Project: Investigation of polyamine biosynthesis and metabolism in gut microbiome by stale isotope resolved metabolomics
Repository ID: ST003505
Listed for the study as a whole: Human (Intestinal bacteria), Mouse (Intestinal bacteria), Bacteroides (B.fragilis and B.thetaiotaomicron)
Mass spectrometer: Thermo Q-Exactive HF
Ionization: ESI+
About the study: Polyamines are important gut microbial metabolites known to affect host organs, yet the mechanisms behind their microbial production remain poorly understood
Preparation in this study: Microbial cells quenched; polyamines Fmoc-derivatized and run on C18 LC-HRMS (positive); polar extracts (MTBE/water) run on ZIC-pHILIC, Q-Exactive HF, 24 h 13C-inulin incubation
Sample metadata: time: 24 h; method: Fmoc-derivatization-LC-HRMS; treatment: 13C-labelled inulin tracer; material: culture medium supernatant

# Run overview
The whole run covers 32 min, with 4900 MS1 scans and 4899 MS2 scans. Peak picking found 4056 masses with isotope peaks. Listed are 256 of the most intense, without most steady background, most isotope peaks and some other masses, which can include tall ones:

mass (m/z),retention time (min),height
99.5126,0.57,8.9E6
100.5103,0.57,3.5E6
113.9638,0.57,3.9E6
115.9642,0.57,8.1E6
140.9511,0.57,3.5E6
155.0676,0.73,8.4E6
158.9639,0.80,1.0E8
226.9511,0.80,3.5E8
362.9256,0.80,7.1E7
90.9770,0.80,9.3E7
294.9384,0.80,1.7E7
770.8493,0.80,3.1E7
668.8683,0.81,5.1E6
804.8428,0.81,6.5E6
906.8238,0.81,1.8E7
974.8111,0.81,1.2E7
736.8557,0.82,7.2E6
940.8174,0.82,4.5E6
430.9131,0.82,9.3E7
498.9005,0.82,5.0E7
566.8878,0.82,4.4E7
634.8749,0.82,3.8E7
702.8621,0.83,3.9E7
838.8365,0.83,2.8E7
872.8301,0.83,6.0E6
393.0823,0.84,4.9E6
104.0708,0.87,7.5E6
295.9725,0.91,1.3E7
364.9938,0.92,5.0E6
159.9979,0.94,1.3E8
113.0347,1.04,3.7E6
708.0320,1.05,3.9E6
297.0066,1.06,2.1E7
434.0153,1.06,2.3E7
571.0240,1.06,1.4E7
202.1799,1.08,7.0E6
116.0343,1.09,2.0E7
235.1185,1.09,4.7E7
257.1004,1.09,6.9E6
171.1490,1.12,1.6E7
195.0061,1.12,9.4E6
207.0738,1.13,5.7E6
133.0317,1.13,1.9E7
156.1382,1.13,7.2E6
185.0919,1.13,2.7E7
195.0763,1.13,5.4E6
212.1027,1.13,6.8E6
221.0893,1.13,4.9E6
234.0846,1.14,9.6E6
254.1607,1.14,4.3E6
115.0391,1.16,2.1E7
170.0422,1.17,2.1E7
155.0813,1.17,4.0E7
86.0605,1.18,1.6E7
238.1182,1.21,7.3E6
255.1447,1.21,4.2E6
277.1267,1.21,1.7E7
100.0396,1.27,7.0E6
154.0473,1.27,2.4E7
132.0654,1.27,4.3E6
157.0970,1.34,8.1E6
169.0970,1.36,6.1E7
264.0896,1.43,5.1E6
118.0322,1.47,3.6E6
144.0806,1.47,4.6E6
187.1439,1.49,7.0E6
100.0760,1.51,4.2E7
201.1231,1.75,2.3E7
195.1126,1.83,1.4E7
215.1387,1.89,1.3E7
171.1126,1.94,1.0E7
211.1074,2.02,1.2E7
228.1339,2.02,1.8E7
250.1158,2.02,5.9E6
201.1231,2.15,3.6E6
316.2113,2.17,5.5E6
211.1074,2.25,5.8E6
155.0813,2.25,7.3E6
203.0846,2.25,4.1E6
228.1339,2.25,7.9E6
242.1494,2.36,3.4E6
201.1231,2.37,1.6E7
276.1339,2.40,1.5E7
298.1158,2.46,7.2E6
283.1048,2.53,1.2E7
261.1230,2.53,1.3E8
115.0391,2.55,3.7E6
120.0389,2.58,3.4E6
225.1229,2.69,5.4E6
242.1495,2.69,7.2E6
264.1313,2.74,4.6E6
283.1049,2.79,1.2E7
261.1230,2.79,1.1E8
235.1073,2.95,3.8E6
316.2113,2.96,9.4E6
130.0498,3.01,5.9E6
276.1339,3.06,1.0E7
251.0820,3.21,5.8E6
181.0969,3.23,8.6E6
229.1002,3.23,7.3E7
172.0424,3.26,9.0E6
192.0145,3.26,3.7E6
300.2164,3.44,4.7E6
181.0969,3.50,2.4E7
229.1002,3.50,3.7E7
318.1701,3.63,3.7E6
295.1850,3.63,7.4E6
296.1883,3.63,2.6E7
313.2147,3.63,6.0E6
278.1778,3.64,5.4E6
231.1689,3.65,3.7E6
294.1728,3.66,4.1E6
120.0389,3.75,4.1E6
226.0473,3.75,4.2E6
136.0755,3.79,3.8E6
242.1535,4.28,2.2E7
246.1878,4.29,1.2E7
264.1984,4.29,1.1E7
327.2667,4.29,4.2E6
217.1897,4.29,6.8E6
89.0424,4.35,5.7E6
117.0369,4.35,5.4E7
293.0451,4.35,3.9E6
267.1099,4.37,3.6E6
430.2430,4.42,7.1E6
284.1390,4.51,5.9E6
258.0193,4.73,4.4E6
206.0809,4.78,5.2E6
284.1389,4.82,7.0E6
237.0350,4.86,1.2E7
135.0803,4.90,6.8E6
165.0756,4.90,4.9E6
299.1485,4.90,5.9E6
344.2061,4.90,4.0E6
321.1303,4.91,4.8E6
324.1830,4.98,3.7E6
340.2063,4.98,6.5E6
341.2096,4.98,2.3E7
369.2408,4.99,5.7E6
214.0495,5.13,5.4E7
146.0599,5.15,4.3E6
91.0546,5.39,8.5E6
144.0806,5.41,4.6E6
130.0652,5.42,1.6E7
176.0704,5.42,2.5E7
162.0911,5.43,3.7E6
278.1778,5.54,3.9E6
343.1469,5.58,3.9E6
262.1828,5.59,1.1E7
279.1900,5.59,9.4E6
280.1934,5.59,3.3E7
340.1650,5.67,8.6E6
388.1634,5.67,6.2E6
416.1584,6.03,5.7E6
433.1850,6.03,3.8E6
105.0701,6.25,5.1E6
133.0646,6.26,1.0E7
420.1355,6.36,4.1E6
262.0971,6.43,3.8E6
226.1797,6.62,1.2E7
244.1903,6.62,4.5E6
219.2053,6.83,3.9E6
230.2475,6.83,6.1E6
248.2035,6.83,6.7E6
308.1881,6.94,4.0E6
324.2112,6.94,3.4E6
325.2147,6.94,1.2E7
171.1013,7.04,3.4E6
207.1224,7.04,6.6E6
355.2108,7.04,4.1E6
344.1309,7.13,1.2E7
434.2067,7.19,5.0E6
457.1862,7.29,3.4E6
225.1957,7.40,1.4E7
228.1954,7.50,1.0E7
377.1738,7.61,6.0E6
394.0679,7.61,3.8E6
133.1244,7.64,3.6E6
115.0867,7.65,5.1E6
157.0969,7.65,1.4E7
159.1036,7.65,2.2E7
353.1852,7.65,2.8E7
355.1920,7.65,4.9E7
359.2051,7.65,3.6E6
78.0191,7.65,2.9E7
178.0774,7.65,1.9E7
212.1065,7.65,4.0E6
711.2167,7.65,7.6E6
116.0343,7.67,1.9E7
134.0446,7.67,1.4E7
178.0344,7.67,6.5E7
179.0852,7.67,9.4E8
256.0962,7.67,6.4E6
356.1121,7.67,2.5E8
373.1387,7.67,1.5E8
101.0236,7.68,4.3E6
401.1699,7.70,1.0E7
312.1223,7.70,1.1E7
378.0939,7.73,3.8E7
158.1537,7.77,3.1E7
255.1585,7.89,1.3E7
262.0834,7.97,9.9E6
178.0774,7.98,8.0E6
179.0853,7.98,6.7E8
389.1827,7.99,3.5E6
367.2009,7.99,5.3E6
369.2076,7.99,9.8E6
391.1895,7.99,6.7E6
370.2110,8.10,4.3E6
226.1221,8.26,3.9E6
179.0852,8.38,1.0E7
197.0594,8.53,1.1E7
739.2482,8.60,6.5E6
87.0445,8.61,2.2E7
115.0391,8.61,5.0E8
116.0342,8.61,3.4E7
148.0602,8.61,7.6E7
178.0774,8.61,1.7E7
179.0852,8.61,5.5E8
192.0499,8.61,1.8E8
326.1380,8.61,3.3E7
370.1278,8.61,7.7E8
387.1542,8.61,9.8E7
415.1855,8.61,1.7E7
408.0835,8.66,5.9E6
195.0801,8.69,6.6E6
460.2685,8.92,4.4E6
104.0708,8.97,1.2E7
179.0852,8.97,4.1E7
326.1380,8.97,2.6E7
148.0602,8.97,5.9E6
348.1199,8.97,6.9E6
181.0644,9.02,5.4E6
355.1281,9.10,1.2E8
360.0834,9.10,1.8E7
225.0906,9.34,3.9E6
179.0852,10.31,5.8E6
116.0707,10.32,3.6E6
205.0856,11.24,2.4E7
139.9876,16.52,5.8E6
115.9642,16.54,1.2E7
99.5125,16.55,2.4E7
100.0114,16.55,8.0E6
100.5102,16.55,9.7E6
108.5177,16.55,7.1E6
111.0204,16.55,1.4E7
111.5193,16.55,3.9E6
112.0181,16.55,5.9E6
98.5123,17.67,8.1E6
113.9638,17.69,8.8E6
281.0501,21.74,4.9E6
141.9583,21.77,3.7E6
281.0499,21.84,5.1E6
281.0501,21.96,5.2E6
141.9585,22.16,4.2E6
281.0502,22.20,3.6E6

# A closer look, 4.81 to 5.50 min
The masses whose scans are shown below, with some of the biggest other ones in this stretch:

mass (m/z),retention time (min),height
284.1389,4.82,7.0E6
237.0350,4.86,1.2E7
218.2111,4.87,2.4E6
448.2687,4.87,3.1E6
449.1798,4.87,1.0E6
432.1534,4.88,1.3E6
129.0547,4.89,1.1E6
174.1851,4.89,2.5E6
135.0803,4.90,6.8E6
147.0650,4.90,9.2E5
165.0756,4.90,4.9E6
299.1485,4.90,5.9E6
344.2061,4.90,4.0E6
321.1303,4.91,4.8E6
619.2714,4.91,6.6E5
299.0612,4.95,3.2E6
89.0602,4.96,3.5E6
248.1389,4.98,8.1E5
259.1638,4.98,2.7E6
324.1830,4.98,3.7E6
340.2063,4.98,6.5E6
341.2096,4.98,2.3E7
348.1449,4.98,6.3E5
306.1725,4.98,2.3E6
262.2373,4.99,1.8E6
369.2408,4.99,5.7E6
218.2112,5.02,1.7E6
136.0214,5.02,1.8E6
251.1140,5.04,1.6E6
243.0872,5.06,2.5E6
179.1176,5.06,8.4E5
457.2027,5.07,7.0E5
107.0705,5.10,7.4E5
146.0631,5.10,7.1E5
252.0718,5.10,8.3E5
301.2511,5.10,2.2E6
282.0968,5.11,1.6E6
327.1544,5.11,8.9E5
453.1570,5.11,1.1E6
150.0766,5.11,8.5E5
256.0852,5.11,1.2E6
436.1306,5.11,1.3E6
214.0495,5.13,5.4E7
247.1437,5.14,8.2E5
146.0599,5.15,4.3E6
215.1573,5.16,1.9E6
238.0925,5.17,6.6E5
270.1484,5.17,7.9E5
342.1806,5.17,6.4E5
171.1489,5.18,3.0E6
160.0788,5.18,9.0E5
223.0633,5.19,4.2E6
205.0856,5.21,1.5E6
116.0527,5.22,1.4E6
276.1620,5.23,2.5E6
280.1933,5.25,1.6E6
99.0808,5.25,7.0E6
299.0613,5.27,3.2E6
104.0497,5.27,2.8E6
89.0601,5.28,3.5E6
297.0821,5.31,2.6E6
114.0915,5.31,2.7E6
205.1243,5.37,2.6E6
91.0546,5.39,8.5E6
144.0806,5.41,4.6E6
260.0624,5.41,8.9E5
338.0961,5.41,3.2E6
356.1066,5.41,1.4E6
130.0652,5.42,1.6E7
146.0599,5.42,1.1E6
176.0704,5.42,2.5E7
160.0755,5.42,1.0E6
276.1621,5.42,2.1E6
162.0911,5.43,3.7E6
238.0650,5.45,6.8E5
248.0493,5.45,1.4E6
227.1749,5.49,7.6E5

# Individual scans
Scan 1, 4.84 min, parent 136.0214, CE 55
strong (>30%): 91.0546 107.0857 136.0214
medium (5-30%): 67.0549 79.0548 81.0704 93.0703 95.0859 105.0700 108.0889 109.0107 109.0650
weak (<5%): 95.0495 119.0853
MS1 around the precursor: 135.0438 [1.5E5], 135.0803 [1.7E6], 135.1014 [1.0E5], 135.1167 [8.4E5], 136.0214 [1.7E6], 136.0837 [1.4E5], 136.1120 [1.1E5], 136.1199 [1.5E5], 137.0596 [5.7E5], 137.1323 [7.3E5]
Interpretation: Best ion formula, uncertain: C7H6NS+. Some main peaks are unassigned, so the spectrum may be mixed.

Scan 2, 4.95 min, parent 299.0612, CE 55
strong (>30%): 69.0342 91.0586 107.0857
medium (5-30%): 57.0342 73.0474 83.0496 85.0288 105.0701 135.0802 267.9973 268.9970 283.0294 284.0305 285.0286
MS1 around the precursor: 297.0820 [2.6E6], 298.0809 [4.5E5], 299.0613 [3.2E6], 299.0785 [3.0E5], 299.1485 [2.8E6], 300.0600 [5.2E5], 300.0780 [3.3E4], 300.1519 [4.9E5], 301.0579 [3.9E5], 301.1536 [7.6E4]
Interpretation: By mass alone: 85.0288 C4H5O2+, 83.0496 C5H7O+.

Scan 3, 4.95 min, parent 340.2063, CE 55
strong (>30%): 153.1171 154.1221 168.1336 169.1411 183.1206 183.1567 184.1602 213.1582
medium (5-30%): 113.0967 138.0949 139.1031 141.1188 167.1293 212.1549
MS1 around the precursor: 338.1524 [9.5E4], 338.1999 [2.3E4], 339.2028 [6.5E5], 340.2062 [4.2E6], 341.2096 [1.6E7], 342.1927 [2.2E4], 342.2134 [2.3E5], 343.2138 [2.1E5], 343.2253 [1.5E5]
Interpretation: By mass alone: 167.1293 C8H15N4+, 113.0967 C7H13O+.

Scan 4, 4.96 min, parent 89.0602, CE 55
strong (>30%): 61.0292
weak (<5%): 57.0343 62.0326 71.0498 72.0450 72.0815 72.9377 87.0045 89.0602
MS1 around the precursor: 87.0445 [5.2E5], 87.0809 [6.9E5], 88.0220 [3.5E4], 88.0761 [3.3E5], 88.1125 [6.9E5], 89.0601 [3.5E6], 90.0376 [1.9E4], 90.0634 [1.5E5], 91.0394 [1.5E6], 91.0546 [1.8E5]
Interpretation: Ion C4H9O2+, likely [M+H]+ of C4H8O2; structure open.
Assigned peaks:
- 89.0602: C4H9O2+ (precursor)
- 61.0292: C2H5O2+ loss of C2H4
Chance of each structure for C4H8O2 [M+H]+:
- Ethyl acetate, CCOC(C)=O: 0.41
- 2-methoxy-3-methyloxirane, COC1OC1C: 0.05
- 2-methyloxetan-2-ol, CC1(O)CCO1: 0.04
- none of these: 0.50

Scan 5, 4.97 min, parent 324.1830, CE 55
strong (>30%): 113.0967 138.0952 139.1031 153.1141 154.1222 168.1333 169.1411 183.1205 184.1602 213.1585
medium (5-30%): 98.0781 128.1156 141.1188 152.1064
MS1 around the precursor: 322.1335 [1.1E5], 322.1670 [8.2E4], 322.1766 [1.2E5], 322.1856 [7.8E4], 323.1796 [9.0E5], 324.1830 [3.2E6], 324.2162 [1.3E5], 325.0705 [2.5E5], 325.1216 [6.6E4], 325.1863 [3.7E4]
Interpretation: No confident match or formula.

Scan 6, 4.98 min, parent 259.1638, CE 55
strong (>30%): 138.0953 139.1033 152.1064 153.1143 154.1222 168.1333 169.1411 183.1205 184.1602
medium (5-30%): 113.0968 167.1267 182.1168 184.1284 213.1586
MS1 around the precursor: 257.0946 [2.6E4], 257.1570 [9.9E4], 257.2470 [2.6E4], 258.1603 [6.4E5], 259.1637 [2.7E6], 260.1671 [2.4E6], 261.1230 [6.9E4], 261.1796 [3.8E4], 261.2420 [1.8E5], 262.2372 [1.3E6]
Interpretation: Precursor loses CH2O2 to 213.1586.

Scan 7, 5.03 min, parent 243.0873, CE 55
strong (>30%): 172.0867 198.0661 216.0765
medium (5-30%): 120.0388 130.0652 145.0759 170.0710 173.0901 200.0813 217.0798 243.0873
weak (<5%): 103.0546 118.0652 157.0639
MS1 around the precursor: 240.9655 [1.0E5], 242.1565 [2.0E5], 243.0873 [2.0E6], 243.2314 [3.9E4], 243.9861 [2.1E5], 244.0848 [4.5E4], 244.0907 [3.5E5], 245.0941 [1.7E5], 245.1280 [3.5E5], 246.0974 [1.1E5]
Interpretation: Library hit: lumichrome; C12H10N4O2; [M+H]+; Cc1cc2nc3[nH]c(=O)[nH]c(=O)c3nc2cc1C. A positional isomer or stereoisomer could give the same spectrum.
Assigned peaks:
- 243.0873: C12H11N4O2+ (precursor)
- 216.0765: C11H10N3O2+ loss of HCN
- 200.0813: C11H10N3O+ loss of HNCO
- 198.0661: C11H8N3O+ loss of CH3NO
- 172.0867: C10H10N3+ loss of C2HNO2
- 170.0710: C10H8N3+ loss of C2H3NO2
- 145.0759: C9H9N2+ loss of C3H2N2O2
- 130.0652: C9H8N+
- 118.0652: C8H8N+
- 103.0546: C8H7+

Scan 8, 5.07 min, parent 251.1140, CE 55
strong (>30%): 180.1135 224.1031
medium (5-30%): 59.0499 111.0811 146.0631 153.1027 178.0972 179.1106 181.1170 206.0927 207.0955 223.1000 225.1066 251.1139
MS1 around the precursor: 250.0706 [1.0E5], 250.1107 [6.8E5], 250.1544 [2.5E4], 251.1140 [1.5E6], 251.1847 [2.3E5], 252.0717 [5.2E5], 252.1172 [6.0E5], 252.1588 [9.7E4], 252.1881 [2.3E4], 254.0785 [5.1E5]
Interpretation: Precursor loses HCN to 224.1031, CH3NO to 206.0927. By mass alone: 153.1027 C8H13N2O+.

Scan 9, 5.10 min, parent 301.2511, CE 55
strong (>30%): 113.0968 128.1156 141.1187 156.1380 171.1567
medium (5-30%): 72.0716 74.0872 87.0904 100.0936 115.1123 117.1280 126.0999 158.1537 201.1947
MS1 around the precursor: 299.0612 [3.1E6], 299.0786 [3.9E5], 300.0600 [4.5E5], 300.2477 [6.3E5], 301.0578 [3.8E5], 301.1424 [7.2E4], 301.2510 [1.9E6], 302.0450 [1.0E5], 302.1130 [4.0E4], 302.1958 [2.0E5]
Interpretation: By mass alone: 115.1123 C7H15O+.

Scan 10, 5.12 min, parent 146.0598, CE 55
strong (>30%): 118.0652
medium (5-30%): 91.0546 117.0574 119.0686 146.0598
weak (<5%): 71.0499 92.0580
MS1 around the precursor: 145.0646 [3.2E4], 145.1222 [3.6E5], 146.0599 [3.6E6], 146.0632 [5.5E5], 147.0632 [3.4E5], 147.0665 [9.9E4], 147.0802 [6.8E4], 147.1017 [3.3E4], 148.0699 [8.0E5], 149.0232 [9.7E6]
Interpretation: The ion is C9H8NO+.
Assigned peaks:
- 146.0598: C9H8NO+ (precursor)
- 118.0652: C8H8N+ loss of CO
- 91.0546: C7H7+ loss of C2HNO

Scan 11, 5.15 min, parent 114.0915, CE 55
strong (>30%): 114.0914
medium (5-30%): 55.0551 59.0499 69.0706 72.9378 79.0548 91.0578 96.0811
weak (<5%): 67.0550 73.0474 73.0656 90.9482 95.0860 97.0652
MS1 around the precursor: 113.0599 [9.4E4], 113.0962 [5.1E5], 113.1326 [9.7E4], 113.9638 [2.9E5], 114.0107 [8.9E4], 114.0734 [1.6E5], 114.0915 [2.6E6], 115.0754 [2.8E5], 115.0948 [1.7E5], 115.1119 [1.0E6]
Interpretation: Ion C6H12NO+, likely [M+H]+ of C6H11NO; structure open.
Assigned peaks:
- 114.0914: C6H12NO+ (precursor)
- 97.0652: C6H9O+ loss of NH3
- 96.0811: C6H10N+ loss of H2O
- 79.0548: C6H7+ loss of H2O + NH3
- 73.0656: C4H9O+ loss of C2H3N
- 69.0706: C5H9+ loss of CH3NO
- 67.0550: C5H7+ loss of CH5NO
- 59.0499: C3H7O+ loss of C3H5N
- 55.0551: C4H7+ loss of C2H5NO
Chance of each structure for C6H11NO [M+H]+:
- Caprolactam, OC1=NCCCCC1: 0.42
- none of these: 0.58

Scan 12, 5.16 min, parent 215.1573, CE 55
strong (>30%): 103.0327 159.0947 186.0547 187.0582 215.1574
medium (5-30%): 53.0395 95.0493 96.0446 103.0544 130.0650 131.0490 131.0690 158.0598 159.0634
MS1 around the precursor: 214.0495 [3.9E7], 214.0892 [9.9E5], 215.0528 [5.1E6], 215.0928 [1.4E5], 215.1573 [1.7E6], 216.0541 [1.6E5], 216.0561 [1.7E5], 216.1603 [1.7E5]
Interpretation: The ion is C11H23N2S+. This scan alone may not settle the call. The spectrum may be mixed.

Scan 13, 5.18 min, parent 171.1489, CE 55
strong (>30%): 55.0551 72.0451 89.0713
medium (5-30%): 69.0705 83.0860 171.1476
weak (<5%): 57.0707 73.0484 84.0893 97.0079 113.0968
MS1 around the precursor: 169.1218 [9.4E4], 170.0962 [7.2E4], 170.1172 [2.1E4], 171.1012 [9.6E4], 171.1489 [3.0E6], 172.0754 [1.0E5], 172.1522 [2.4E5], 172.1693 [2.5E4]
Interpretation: Ion C9H19N2O+, likely [M+H]+ of C9H18N2O; structure open.
Assigned peaks:
- 171.1476: C9H19N2O+ (precursor)
- 89.0713: C3H9N2O+ loss of C6H10
- 83.0860: C6H11+ loss of C3H8N2O
- 72.0451: C3H6NO+ loss of C6H13N
- 69.0705: C5H9+
- 55.0551: C4H7+
Chance of each structure for C9H18N2O [M+H]+:
- 3-Cyclohexyl-1,1-dimethylurea, CN(C)C(=O)NC1CCCCC1: 0.27
- none of these: 0.73

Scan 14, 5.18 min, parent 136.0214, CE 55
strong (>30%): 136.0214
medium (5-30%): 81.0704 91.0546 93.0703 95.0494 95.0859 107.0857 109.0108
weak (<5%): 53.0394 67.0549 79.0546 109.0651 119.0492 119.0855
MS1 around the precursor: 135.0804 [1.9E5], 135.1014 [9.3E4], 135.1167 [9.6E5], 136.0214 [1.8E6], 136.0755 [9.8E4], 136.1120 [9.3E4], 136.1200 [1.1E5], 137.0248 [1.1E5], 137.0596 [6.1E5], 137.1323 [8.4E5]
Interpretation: Best ion formula, uncertain: C7H6NS+.

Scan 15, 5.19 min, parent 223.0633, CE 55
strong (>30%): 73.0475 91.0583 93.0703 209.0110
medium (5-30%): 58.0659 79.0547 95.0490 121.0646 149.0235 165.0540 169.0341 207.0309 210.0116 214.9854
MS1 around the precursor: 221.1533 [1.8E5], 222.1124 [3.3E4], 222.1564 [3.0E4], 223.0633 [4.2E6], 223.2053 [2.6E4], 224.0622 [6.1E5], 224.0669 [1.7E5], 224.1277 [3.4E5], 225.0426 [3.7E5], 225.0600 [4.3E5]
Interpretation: By mass alone: 121.0646 C8H9O+, 95.0490 C6H7O+, 93.0703 C7H9+, 79.0547 C6H7+.

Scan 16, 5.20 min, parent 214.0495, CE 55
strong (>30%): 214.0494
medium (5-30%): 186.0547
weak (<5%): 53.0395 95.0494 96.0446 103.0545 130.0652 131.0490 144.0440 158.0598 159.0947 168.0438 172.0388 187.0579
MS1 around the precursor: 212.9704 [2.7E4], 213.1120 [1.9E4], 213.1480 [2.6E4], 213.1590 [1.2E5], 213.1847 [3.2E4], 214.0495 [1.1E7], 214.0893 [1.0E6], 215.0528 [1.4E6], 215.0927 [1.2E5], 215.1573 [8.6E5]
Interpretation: [M+H]+ of C12H7NO3; best candidate, uncertain: Resorufin, O=c1ccc2nc3ccc(O)cc3oc-2c1.
Assigned peaks:
- 214.0494: C12H8NO3+ (precursor)
- 186.0547: C11H8NO2+ loss of CO
- 172.0388: C10H6NO2+ loss of C2H2O
- 168.0438: C11H6NO+ loss of CH2O2
- 158.0598: C10H8NO+ loss of C2O2
- 144.0440: C9H6NO+ loss of C3H2O2
- 131.0490: C9H7O+ loss of C3HNO2
- 130.0652: C9H8N+ loss of C3O3
Chance of each structure for C12H7NO3 [M+H]+:
- Resorufin, O=c1ccc2nc3ccc(O)cc3oc-2c1: 0.61
- O=c1cc2oc3ccccc3nc-2cc1O (in silico): 0.04
- phenoxazine-1,3-dione, O=C1C=C2Oc3ccccc3N=C2C(=O)C1: 0.03
- none of these: 0.32

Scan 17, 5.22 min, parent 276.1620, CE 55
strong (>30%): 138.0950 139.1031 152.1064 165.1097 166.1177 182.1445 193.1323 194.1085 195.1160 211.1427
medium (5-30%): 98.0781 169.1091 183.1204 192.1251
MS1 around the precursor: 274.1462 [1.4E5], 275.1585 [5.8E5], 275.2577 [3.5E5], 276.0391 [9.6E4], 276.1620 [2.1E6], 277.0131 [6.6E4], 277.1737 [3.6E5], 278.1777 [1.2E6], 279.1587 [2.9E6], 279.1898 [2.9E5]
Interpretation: Not annotated.

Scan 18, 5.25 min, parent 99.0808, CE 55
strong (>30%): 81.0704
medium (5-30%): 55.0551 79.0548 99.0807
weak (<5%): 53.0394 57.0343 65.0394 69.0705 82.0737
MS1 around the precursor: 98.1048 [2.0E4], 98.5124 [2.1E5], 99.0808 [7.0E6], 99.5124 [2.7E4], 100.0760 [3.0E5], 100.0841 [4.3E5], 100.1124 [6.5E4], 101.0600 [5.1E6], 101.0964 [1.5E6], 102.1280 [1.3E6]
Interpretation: Ion C6H11O+, likely [M+H]+ of C6H10O; structure open.
Assigned peaks:
- 99.0807: C6H11O+ (precursor)
- 81.0704: C6H9+ loss of H2O
- 57.0343: C3H5O+ loss of C3H6
- 55.0551: C4H7+ loss of C2H4O
Chance of each structure for C6H10O [M+H]+:
- Cyclohexanone, O=C1CCCCC1: 0.25
- 3-methylcyclopentanone, CC1CCC(=O)C1: 0.08
- 4-hexen-3-one, CC=CC(=O)CC: 0.07
- none of these: 0.60

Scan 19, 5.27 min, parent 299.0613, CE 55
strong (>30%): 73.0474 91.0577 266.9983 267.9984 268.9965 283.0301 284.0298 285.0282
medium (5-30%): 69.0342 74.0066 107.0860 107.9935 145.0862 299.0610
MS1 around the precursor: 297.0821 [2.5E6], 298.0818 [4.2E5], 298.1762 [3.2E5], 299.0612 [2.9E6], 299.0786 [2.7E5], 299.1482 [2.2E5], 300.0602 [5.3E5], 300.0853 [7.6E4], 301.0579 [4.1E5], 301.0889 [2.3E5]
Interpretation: Unknown.

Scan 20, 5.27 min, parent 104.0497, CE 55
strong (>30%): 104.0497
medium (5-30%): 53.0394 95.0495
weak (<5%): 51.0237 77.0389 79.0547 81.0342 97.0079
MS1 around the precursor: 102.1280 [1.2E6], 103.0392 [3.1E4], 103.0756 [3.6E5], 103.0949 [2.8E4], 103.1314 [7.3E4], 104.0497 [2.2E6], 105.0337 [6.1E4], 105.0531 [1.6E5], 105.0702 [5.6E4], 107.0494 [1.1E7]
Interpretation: Best ion formula, uncertain: C7H6N+. This spectrum alone may not be enough to confirm it.

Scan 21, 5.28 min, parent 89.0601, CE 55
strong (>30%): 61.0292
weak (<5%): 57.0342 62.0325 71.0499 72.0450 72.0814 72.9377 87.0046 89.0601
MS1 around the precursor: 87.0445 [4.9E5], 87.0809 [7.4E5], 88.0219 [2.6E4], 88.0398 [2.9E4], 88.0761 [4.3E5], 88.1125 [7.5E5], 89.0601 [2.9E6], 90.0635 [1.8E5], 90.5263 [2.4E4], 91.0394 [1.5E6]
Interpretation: Ion C4H9O2+, likely [M+H]+ of C4H8O2; structure open.
Assigned peaks:
- 89.0601: C4H9O2+ (precursor)
- 61.0292: C2H5O2+ loss of C2H4
Chance of each structure for C4H8O2 [M+H]+:
- Ethyl acetate, CCOC(C)=O: 0.41
- 2-methoxy-3-methyloxirane, COC1OC1C: 0.05
- 2-methyloxetan-2-ol, CC1(O)CCO1: 0.04
- none of these: 0.50

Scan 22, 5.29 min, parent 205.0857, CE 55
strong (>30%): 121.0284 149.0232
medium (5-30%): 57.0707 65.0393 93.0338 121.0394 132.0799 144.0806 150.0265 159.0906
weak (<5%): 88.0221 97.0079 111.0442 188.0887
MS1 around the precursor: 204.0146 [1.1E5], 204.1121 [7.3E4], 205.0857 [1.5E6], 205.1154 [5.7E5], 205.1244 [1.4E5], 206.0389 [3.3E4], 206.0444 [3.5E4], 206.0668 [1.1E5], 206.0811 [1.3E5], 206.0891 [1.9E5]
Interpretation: The ion is C12H13O3+.
Assigned peaks:
- 149.0232: C8H5O3+ loss of C4H8
- 121.0284: C7H5O2+ loss of C5H8O
- 93.0338: C6H5O+
- 65.0393: C5H5+
- 57.0707: C4H9+
Chance of each structure for C12H14O4 [M+H-H2O]+:
- Diethyl phthalate, CCOC(=O)c1ccccc1C(=O)OCC: 0.07
- Monobutyl phthalate, CCCCOC(=O)c1ccccc1C(=O)O: 0.03
- none of these: 0.90

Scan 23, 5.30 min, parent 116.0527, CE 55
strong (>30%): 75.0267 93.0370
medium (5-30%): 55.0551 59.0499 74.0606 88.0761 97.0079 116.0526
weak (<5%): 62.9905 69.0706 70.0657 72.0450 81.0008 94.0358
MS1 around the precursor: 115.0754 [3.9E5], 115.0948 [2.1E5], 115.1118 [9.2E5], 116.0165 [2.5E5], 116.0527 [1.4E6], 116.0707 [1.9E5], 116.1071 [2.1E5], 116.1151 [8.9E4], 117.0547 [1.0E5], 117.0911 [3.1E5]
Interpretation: Probably not a sample metabolite as such: aluminium adduct ion, AlC3H9N2O+.

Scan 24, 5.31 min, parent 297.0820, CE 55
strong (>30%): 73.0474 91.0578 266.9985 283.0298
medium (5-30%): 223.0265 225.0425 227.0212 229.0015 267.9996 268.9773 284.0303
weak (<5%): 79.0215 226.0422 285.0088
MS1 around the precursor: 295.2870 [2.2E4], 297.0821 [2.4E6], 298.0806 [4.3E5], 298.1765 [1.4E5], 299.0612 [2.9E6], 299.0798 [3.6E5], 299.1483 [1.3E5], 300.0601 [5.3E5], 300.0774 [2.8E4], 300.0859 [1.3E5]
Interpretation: Likely siloxane background ion.

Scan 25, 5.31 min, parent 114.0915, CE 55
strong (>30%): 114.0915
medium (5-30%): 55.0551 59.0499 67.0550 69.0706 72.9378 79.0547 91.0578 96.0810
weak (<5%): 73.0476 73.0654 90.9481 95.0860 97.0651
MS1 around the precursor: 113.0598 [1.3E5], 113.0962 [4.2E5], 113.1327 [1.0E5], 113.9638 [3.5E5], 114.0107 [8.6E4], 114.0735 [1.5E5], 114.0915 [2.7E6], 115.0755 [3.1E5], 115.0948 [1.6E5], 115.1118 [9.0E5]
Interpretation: Ion C6H12NO+, likely [M+H]+ of C6H11NO; structure open.
Assigned peaks:
- 114.0915: C6H12NO+ (precursor)
- 97.0651: C6H9O+ loss of NH3
- 96.0810: C6H10N+ loss of H2O
- 79.0547: C6H7+ loss of H2O + NH3
- 73.0654: C4H9O+ loss of C2H3N
- 69.0706: C5H9+ loss of CH3NO
- 67.0550: C5H7+ loss of CH5NO
- 59.0499: C3H7O+ loss of C3H5N
- 55.0551: C4H7+ loss of C2H5NO
Chance of each structure for C6H11NO [M+H]+:
- Caprolactam, OC1=NCCCCC1: 0.42
- none of these: 0.58

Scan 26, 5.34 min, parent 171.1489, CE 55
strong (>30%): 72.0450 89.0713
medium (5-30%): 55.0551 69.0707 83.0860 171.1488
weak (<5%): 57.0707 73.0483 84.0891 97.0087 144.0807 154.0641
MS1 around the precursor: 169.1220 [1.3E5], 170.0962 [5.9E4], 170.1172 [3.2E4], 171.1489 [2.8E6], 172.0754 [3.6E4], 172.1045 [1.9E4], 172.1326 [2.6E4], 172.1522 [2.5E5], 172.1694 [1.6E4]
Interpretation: Ion C9H19N2O+, likely [M+H]+ of C9H18N2O; structure open.
Assigned peaks:
- 171.1488: C9H19N2O+ (precursor)
- 89.0713: C3H9N2O+ loss of C6H10
- 83.0860: C6H11+ loss of C3H8N2O
- 72.0450: C3H6NO+ loss of C6H13N
- 69.0707: C5H9+
- 55.0551: C4H7+
Chance of each structure for C9H18N2O [M+H]+:
- 3-Cyclohexyl-1,1-dimethylurea, CN(C)C(=O)NC1CCCCC1: 0.27
- none of these: 0.73

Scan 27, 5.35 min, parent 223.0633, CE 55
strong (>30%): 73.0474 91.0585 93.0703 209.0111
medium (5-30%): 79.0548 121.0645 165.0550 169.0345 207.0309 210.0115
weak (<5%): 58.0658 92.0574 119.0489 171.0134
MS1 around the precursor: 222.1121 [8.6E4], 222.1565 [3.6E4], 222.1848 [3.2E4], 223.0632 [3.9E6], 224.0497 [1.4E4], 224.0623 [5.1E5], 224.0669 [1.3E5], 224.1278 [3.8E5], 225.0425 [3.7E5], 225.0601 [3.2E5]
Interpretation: By mass alone: 121.0645 C8H9O+, 93.0703 C7H9+.

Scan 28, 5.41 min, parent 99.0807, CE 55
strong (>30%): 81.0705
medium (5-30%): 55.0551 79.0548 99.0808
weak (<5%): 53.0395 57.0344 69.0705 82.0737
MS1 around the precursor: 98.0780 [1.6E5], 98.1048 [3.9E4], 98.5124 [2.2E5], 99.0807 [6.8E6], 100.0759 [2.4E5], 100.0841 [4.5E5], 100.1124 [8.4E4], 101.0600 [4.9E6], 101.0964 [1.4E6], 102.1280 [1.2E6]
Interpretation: Ion C6H11O+, likely [M+H]+ of C6H10O; structure open.
Assigned peaks:
- 99.0808: C6H11O+ (precursor)
- 81.0705: C6H9+ loss of H2O
- 57.0344: C3H5O+ loss of C3H6
- 55.0551: C4H7+ loss of C2H4O
- 53.0395: C4H5+ loss of C2H6O
Chance of each structure for C6H10O [M+H]+:
- Cyclohexanone, O=C1CCCCC1: 0.25
- 3-methylcyclopentanone, CC1CCC(=O)C1: 0.08
- 4-hexen-3-one, CC=CC(=O)CC: 0.07
- none of these: 0.60

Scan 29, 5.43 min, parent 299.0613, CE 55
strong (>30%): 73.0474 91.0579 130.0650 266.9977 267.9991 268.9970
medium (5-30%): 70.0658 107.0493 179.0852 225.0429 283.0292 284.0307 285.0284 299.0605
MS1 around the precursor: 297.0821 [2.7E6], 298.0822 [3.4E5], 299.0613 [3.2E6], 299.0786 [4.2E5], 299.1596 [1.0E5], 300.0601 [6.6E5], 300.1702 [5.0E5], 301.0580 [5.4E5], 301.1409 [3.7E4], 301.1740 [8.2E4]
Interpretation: By mass alone: 130.0650 C9H8N+. Often a marker: 130.0650 (indole methylene); isomers are possible.

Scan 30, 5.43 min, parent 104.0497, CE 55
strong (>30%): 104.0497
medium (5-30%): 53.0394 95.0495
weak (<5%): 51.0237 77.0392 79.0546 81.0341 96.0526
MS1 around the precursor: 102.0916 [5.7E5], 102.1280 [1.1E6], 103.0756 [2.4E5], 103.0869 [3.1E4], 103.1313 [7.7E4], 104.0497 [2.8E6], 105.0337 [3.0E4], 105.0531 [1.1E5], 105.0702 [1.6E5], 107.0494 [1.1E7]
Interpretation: The ion is C7H6N+.

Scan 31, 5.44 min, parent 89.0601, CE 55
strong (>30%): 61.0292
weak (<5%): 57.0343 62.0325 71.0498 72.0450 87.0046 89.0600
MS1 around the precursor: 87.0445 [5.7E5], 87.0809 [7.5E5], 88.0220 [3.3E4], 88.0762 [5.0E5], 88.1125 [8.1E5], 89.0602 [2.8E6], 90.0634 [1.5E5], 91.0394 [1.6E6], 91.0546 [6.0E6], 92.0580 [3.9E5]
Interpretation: Ion C4H9O2+, likely [M+H]+ of C4H8O2; structure open.
Assigned peaks:
- 89.0600: C4H9O2+ (precursor)
- 61.0292: C2H5O2+ loss of C2H4
Chance of each structure for C4H8O2 [M+H]+:
- Ethyl acetate, CCOC(C)=O: 0.41
- 2-methoxy-3-methyloxirane, COC1OC1C: 0.05
- 2-methyloxetan-2-ol, CC1(O)CCO1: 0.04
- none of these: 0.50

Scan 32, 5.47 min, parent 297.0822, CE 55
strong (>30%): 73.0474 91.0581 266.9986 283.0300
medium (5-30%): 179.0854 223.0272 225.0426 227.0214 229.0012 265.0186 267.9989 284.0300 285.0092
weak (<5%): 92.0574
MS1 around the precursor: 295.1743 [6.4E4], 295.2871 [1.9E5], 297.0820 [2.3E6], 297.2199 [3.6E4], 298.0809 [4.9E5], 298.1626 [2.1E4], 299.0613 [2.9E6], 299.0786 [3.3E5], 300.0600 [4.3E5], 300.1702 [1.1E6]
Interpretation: Likely siloxane background ion.

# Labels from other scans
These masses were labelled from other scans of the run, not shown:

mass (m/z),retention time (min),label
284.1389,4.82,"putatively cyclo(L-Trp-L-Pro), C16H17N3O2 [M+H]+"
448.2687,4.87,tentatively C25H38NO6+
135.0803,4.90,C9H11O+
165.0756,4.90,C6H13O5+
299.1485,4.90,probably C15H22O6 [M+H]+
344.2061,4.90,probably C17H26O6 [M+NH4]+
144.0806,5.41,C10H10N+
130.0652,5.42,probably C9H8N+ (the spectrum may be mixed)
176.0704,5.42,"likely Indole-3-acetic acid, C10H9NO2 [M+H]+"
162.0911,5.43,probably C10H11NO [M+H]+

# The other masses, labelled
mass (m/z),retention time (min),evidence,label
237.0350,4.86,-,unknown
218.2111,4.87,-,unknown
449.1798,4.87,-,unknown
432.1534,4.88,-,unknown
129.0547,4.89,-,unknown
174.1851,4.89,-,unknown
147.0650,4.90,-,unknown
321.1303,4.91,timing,probably [M+Na]+ of the molecule that gives 299.1485 (C15H22O6)
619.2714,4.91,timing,probably [2M+Na]+ of the molecule that gives 299.1485 (C15H22O6)
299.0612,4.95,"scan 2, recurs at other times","unknown (perhaps background, or a peak's tail)"
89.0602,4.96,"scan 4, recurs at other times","probably C4H8O2 [M+H]+ (perhaps background, or a peak's tail)"
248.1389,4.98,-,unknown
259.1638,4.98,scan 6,unknown
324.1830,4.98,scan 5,unknown
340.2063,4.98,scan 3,unknown
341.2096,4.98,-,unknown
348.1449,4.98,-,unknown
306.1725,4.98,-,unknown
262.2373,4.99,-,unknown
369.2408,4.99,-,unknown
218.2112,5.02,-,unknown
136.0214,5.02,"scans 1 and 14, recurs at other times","tentatively C7H6NS+ (the spectrum may be mixed) (perhaps background, or a peak's tail)"
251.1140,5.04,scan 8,unknown
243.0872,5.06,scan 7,"putatively lumichrome, C12H10N4O2 [M+H]+"
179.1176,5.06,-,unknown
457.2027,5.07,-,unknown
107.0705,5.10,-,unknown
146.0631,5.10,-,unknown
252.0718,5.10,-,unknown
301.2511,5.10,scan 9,unknown
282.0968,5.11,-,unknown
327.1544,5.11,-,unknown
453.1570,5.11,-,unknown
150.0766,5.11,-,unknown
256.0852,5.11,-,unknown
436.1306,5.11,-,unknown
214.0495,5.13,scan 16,"tentatively Resorufin, C12H7NO3 [M+H]+, usually a lab contaminant"
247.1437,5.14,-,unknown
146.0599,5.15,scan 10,C9H8NO+
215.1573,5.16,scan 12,probably C11H23N2S+ (the spectrum may be mixed)
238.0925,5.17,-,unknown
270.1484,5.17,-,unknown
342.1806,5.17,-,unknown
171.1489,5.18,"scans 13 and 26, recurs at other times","probably C9H18N2O [M+H]+ (perhaps background, or a peak's tail)"
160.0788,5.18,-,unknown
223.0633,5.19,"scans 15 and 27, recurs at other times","unknown (perhaps background, or a peak's tail)"
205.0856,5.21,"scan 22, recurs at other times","C12H13O3+ (perhaps background, or a peak's tail)"
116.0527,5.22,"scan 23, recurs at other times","probably an aluminium adduct ion (perhaps background, or a peak's tail)"
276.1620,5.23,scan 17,unknown
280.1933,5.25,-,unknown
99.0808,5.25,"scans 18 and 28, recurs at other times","probably C6H10O [M+H]+ (perhaps background, or a peak's tail)"
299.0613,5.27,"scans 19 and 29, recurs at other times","unknown (perhaps background, or a peak's tail)"
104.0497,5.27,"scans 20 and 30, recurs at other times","tentatively C7H6N+ (perhaps background, or a peak's tail)"
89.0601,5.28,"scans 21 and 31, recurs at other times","probably C4H8O2 [M+H]+ (perhaps background, or a peak's tail)"
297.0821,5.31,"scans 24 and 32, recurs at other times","probably a siloxane background ion (perhaps background, or a peak's tail)"
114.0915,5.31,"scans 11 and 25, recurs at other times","probably C6H11NO [M+H]+ (perhaps background, or a peak's tail)"
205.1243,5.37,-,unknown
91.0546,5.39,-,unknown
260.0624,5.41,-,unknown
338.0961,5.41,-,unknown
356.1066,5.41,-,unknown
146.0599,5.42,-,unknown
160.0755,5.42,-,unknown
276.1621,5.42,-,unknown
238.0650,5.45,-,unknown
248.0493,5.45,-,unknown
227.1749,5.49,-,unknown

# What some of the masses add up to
- At 4.90 min, 3 masses probably come from one molecule, C15H22O6: 299.1485 [M+H]+, 321.1303 [M+Na]+ and 619.2714 [2M+Na]+.